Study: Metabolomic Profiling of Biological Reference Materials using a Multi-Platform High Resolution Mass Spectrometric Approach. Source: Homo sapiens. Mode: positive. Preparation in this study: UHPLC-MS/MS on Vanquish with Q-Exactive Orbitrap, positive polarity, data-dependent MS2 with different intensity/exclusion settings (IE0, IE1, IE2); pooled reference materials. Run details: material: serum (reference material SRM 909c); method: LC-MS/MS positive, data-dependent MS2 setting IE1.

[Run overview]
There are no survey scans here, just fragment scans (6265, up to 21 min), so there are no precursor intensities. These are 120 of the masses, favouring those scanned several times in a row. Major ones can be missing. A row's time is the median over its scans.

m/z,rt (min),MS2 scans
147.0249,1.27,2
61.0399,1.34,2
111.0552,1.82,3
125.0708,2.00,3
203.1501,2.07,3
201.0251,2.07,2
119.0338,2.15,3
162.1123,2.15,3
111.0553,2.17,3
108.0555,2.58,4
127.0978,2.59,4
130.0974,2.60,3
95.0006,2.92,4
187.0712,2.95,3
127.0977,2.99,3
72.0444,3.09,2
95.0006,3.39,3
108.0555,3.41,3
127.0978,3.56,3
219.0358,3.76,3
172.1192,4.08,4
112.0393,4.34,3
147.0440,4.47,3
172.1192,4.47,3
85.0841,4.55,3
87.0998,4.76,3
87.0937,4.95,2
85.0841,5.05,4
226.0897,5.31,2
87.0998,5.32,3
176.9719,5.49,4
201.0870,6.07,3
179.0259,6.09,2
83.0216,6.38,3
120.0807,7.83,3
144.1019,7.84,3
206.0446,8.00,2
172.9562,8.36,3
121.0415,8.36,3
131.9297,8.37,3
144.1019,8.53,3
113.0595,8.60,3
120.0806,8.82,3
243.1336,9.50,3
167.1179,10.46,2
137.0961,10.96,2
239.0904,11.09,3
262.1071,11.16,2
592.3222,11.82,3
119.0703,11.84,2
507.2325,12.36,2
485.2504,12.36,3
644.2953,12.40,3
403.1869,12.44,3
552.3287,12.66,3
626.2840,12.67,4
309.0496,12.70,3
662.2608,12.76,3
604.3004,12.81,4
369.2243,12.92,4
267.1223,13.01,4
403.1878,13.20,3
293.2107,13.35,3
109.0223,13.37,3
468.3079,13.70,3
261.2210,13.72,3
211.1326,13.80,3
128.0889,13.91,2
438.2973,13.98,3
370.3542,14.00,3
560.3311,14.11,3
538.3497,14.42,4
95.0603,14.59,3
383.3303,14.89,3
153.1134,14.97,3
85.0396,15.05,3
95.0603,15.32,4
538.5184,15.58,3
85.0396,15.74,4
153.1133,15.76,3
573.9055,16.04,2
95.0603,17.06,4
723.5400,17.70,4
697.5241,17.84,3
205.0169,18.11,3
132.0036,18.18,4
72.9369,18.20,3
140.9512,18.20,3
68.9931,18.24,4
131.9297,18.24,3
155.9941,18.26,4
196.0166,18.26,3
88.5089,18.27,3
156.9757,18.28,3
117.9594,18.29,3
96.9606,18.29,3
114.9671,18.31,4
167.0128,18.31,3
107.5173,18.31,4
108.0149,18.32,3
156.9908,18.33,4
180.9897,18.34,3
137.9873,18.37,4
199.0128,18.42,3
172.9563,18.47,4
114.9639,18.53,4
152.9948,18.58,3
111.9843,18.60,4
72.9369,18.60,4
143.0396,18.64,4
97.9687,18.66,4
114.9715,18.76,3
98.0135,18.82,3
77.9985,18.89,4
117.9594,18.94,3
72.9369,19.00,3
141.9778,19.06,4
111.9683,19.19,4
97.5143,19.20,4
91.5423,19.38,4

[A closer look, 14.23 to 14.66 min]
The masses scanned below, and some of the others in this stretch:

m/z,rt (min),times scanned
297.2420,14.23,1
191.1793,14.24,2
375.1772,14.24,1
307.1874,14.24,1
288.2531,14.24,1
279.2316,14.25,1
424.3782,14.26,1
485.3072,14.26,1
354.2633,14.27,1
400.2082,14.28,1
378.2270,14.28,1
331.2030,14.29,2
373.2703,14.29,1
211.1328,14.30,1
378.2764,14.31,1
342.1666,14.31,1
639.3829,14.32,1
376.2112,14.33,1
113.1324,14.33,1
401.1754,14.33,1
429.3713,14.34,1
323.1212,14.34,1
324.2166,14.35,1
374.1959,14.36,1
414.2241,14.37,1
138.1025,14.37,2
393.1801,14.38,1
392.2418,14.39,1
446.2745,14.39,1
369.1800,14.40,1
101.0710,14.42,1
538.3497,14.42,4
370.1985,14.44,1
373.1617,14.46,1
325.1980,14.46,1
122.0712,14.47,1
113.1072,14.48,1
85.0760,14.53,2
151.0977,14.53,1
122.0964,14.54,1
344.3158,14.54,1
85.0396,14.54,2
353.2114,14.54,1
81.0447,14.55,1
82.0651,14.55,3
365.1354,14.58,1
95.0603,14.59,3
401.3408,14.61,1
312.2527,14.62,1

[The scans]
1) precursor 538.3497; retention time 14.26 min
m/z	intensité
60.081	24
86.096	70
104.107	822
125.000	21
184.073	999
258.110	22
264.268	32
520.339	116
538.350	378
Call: Lipid LPC 18:1;O (C26H52NO8P, [M+H]+); chains and positions are not fixed. Estimated probability 0.91.
Fragment ions:
  m/z 86.096 C5H12N+
  m/z 104.107 C5H14NO+
  m/z 184.073 C5H15NO4P+
  m/z 520.339 C26H51NO7P+ loss of H2O
  m/z 538.350 precursor

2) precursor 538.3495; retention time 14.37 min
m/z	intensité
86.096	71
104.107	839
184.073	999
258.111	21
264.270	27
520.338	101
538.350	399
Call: Lipid LPC 18:1;O (C26H52NO8P, [M+H]+); chains and positions are not fixed. Estimated probability 0.91.
Fragment ions:
  m/z 86.096 C5H12N+
  m/z 104.107 C5H14NO+
  m/z 184.073 C5H15NO4P+
  m/z 520.338 C26H51NO7P+ loss of H2O
  m/z 538.350 precursor

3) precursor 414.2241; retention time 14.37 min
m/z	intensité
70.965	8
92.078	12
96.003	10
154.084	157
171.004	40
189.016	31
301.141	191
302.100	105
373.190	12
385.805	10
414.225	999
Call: Tentative composition C22H33NNaO5+. Estimated probability 0.63.
Ranked candidates for C22H33NO5 [M+Na]+:
  CCCCCCCCOC(=O)c1ccccc1C(=O)NC(C(=O)O)C(C)CC (in silico) 0.14
  not listed 0.86
Fragment ions:
  m/z 154.084 C6H13NNaO2+
  m/z 189.016 C8H6NaO4+
  m/z 301.141 C16H22NaO4+
  m/z 302.100 C14H17NNaO5+
  m/z 414.225 precursor

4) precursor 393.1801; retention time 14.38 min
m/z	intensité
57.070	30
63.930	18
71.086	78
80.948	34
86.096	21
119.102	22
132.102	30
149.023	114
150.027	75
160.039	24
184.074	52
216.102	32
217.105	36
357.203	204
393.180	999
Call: Losses from the precursor: HCl to 357.203. Low-mass fragments fit 132.102 C6H14NO2+, 86.096 C5H12N+, 71.086 C5H11+, 57.070 C4H9+. Formula: undetermined. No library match.

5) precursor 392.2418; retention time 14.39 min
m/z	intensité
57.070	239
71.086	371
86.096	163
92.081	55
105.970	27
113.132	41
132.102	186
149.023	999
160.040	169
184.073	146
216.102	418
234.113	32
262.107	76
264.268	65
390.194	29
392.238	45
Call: Tentative composition C22H34NO5+. Estimated probability 0.51.
Fragment ions:
  m/z 57.070 C4H9+
  m/z 71.086 C5H11+
  m/z 86.096 C5H12N+
  m/z 113.132 C8H17+
  m/z 132.102 C6H14NO2+
  m/z 149.023 C8H5O3+
  m/z 160.040 C9H6NO2+
  m/z 216.102 C13H14NO2+
  m/z 262.107 C14H16NO4+
  m/z 392.238 precursor

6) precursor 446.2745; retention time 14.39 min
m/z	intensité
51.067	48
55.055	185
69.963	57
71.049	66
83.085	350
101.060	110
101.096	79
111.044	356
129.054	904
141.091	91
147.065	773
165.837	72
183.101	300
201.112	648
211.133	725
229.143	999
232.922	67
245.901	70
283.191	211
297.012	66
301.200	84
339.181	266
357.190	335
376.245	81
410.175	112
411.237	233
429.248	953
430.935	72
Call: Ion C22H40NO8+, likely [M+NH4]+ of C22H36O8; structure open. Estimated probability 0.90.
Ranked candidates for C22H36O8 [M+NH4]+:
  O=C1CCCCC(=O)OCCCCOC(=O)CCCCC(=O)OCCCCCCO1 (in silico) 0.09
  CC1(C)COC(=O)CCCCC(=O)OCC(C)(C)COC(=O)CCCCC(=O)OC1 0.04
  O=C1CCCCCCC(=O)OCCCCOC(=O)CCCCC(=O)OCCCCO1 (in silico) 0.03
  not listed 0.84
Fragment ions:
  m/z 55.055 C4H7+
  m/z 71.049 C4H7O+
  m/z 83.085 C6H11+
  m/z 101.060 C5H9O2+
  m/z 101.096 C6H13O+
  m/z 111.044 C6H7O2+
  m/z 129.054 C6H9O3+
  m/z 141.091 C8H13O2+
  m/z 147.065 C6H11O4+
  m/z 183.101 C10H15O3+
  m/z 201.112 C10H17O4+
  m/z 211.133 C12H19O3+
  m/z 229.143 C12H21O4+
  m/z 283.191 C16H27O4+
  m/z 301.200 C16H29O5+
  m/z 357.190 C18H29O7+ loss of C4H11NO
  m/z 411.237 C22H35O7+ loss of H2O + NH3
  m/z 429.248 C22H37O8+ loss of NH3

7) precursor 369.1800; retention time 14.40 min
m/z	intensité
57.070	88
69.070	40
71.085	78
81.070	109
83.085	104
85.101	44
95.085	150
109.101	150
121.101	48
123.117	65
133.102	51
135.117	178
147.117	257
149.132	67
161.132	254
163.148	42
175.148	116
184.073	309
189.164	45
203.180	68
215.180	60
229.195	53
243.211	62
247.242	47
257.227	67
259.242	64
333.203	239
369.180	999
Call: Losses from the precursor: HCl to 333.203. Low-mass fragments fit 163.148 C12H19+, 161.132 C12H17+, 149.132 C11H17+, 147.117 C11H15+, 135.117 C10H15+, 133.102 C10H13+, 123.117 C9H15+, 121.101 C9H13+, 109.101 C8H13+, 95.085 C7H11+, 85.101 C6H13+, 83.085 C6H11+, 81.070 C6H9+, 71.085 C5H11+, 69.070 C5H9+, 57.070 C4H9+. Tentative formulas, best first: C21H25N2O4+ 0.32. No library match.

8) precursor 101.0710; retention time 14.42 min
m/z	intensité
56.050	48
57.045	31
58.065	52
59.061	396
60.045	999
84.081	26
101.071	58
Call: Composition C4H9N2O+; not identified further. Estimated probability 1.00.
Fragment ions:
  m/z 56.050 C3H6N+ loss of CH3NO
  m/z 58.065 C3H8N+ loss of HNCO
  m/z 59.061 C2H7N2+ loss of C2H2O
  m/z 60.045 C2H6NO+ loss of C2H3N
  m/z 101.071 precursor

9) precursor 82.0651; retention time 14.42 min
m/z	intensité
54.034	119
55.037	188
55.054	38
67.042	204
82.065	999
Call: Ion C5H8N+, likely [M+H]+ of C5H7N; structure open. Estimated probability 0.91.
Fragment ions:
  m/z 54.034 C3H4N+ loss of C2H4
  m/z 55.054 C4H7+ loss of HCN
  m/z 82.065 precursor

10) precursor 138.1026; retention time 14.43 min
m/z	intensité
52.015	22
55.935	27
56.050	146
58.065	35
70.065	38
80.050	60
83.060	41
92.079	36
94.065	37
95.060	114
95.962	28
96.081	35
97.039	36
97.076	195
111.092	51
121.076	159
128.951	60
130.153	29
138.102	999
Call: Composition C7H12N3+; not identified further. Estimated probability 0.98.
Fragment ions:
  m/z 56.050 C3H6N+ loss of C4H6N2
  m/z 58.065 C3H8N+ loss of C4H4N2
  m/z 70.065 C4H8N+ loss of C3H4N2
  m/z 80.050 C5H6N+ loss of C2H6N2
  m/z 83.060 C4H7N2+ loss of C3H5N
  m/z 94.065 C6H8N+ loss of CH4N2
  m/z 95.060 C5H7N2+ loss of C2H5N
  m/z 96.081 C6H10N+ loss of CH2N2
  m/z 97.076 C5H9N2+ loss of C2H3N
  m/z 111.092 C6H11N2+ loss of HCN
  m/z 121.076 C7H9N2+ loss of NH3
  m/z 138.102 precursor

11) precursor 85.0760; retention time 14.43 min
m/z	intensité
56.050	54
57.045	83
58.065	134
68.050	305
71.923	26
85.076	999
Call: Composition C4H9N2+; not identified further. Estimated probability 1.00.
Ranked candidates for C4H8N2 [M+H]+:
  4-aminobutanenitrile, N#CCCCN 0.11
  2-methylpropane-1,3-diimine, CC(C=N)C=N 0.04
  not listed 0.85
Fragment ions:
  m/z 56.050 C3H6N+ loss of CH3N
  m/z 57.045 C2H5N2+ loss of C2H4
  m/z 58.065 C3H8N+ loss of HCN
  m/z 68.050 C4H6N+ loss of NH3
  m/z 85.076 precursor

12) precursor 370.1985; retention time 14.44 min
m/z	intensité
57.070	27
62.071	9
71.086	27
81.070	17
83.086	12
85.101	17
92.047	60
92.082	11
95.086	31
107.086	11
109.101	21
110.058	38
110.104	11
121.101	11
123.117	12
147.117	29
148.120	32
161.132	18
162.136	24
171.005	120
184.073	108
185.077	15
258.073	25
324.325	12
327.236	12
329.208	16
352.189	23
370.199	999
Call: Losses from the precursor: H2O to 352.189. Low-mass fragments fit 161.132 C12H17+, 147.117 C11H15+, 123.117 C9H15+, 121.101 C9H13+, 109.101 C8H13+, 107.086 C8H11+, 95.086 C7H11+, 85.101 C6H13+, 83.086 C6H11+, 81.070 C6H9+, 71.086 C5H11+, 57.070 C4H9+. Tentative formulas, best first: C15H33NO7P+ 0.32; C20H29NNaO4+ 0.08. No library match.

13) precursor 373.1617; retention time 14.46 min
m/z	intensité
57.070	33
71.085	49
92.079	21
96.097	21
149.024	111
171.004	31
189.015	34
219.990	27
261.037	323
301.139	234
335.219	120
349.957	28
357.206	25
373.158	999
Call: Low-mass fragments fit 71.085 C5H11+, 57.070 C4H9+. Formula: undetermined. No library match.

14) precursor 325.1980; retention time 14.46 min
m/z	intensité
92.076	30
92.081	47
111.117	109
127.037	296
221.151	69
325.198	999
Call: Ion C16H30NaO5+, likely [M+Na]+ of C16H30O5; structure open. Estimated probability 0.78.
Fragment ions:
  m/z 111.117 C8H15+
  m/z 127.037 C4H8NaO3+
  m/z 221.151 C12H22NaO2+
  m/z 325.198 precursor

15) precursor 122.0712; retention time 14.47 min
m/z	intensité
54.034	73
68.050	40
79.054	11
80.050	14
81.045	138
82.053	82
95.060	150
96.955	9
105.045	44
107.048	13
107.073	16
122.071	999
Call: Composition C6H8N3+; not identified further. Estimated probability 1.00.
Fragment ions:
  m/z 54.034 C3H4N+ loss of C3H4N2
  m/z 68.050 C4H6N+ loss of C2H2N2
  m/z 80.050 C5H6N+ loss of CH2N2
  m/z 81.045 C4H5N2+ loss of C2H3N
  m/z 95.060 C5H7N2+ loss of HCN
  m/z 105.045 C6H5N2+ loss of NH3
  m/z 122.071 precursor

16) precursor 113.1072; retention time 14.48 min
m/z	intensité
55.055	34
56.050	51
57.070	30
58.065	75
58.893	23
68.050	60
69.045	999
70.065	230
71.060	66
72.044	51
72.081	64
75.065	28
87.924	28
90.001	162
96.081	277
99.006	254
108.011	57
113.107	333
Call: Ion C6H13N2+, likely [M+H]+ of C6H12N2; structure open. Estimated probability 0.87.
Fragment ions:
  m/z 56.050 C3H6N+ loss of C3H7N
  m/z 58.065 C3H8N+ loss of C3H5N
  m/z 68.050 C4H6N+ loss of C2H7N
  m/z 69.045 C3H5N2+ loss of C3H8
  m/z 70.065 C4H8N+ loss of C2H5N
  m/z 71.060 C3H7N2+ loss of C3H6
  m/z 72.081 C4H10N+ loss of C2H3N
  m/z 96.081 C6H10N+ loss of NH3
  m/z 113.107 precursor

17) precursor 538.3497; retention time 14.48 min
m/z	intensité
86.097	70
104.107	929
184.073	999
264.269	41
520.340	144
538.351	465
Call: Lipid LPC 18:1;O (C26H52NO8P, [M+H]+); chains and positions are not fixed. Estimated probability 0.91.
Fragment ions:
  m/z 86.097 C5H12N+
  m/z 104.107 C5H14NO+
  m/z 184.073 C5H15NO4P+
  m/z 264.269 C18H34N+
  m/z 520.340 C26H51NO7P+ loss of H2O
  m/z 538.351 precursor

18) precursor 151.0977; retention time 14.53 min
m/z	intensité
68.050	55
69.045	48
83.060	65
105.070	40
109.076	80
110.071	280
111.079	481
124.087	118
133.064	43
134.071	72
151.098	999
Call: Composition C7H11N4+; not identified further. Estimated probability 1.00.
Fragment ions:
  m/z 68.050 C4H6N+ loss of C3H5N3
  m/z 69.045 C3H5N2+ loss of C4H6N2
  m/z 83.060 C4H7N2+ loss of C3H4N2
  m/z 109.076 C6H9N2+ loss of CH2N2
  m/z 110.071 C5H8N3+ loss of C2H3N
  m/z 124.087 C6H10N3+ loss of HCN
  m/z 134.071 C7H8N3+ loss of NH3
  m/z 151.098 precursor

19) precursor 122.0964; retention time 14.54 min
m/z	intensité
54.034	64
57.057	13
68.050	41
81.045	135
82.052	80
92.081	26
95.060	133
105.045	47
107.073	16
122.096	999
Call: Ion C8H12N+, likely [M+H]+ of C8H11N; structure open.

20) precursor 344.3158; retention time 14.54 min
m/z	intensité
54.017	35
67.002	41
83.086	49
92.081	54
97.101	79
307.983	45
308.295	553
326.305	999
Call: Ion C20H42NO3+, likely [M+H]+ of C20H41NO3; structure open. Estimated probability 0.91.
Fragment ions:
  m/z 83.086 C6H11+
  m/z 97.101 C7H13+
  m/z 308.295 C20H38NO+ loss of 2 H2O
  m/z 326.305 C20H40NO2+ loss of H2O

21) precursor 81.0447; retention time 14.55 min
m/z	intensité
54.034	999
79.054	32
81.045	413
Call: Ion C4H5N2+, likely [M+H]+ of C4H4N2; structure open. Estimated probability 0.91.
Ranked candidates:
  Pyrimidine, c1cncnc1 as [M+H]+ 0.34
  1H-imidazol-5-ylmethanol, OCc1cnc[nH]1 as [M+H-H2O]+ 0.07
  Pyrazine, c1cnccn1 as [M+H]+ 0.03
  not listed 0.56
Fragment ions:
  m/z 54.034 C3H4N+ loss of HCN
  m/z 81.045 precursor

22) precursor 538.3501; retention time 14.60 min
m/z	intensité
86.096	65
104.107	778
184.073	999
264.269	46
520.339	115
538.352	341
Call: Lipid LPC 18:1;O (C26H52NO8P, [M+H]+); chains and positions are not fixed. Estimated probability 0.91.
Fragment ions:
  m/z 86.096 C5H12N+
  m/z 104.107 C5H14NO+
  m/z 184.073 C5H15NO4P+
  m/z 264.269 C18H34N+
  m/z 520.339 C26H51NO7P+ loss of H2O
  m/z 538.352 precursor

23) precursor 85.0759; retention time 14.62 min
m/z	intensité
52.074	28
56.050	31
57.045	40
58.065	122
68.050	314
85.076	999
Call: Composition C4H9N2+; not identified further. Estimated probability 1.00.
Ranked candidates for C4H8N2 [M+H]+:
  4-aminobutanenitrile, N#CCCCN 0.23
  3,4-dihydro-2H-pyrrol-5-amine, NC1=NCCC1 0.04
  not listed 0.73
Fragment ions:
  m/z 56.050 C3H6N+ loss of CH3N
  m/z 57.045 C2H5N2+ loss of C2H4
  m/z 58.065 C3H8N+ loss of HCN
  m/z 68.050 C4H6N+ loss of NH3
  m/z 85.076 precursor

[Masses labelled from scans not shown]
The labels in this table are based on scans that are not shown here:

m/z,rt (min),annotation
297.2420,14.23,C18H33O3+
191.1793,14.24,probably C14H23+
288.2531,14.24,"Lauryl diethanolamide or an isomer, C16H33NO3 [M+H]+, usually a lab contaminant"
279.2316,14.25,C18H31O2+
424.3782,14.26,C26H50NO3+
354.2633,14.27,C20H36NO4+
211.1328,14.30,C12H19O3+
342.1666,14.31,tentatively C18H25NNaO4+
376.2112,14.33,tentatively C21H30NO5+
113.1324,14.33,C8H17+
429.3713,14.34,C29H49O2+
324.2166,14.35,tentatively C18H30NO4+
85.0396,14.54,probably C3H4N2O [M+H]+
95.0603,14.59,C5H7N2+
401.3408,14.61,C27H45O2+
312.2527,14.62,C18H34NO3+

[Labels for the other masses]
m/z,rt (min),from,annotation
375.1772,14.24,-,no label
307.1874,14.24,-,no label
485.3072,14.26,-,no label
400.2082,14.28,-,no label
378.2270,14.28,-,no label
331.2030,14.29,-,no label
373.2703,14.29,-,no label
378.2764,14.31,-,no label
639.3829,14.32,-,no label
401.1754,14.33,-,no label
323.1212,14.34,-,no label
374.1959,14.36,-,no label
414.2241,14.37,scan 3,tentatively C22H33NNaO5+
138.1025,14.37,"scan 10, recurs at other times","C7H12N3+ (perhaps background, or a peak's tail)"
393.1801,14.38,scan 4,no label
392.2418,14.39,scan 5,tentatively C22H34NO5+
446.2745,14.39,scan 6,probably C22H36O8 [M+NH4]+
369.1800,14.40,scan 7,no label
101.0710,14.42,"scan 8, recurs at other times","C4H9N2O+ (perhaps background, or a peak's tail)"
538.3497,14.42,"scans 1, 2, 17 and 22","LPC 18:1;O, C26H52NO8P [M+H]+"
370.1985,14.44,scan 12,no label
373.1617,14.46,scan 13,no label
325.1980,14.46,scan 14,probably C16H30O5 [M+Na]+
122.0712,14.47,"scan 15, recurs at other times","C6H8N3+ (perhaps background, or a peak's tail)"
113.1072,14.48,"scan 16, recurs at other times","probably C6H12N2 [M+H]+ (perhaps background, or a peak's tail)"
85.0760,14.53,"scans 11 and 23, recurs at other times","C4H9N2+ (perhaps background, or a peak's tail)"
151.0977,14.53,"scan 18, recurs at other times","C7H11N4+ (perhaps background, or a peak's tail)"
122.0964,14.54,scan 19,probably C8H11N [M+H]+
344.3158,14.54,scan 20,probably C20H41NO3 [M+H]+
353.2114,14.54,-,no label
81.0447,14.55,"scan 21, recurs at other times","probably C4H4N2 [M+H]+ (perhaps background, or a peak's tail)"
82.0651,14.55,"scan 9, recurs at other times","probably C5H7N [M+H]+ (perhaps background, or a peak's tail)"
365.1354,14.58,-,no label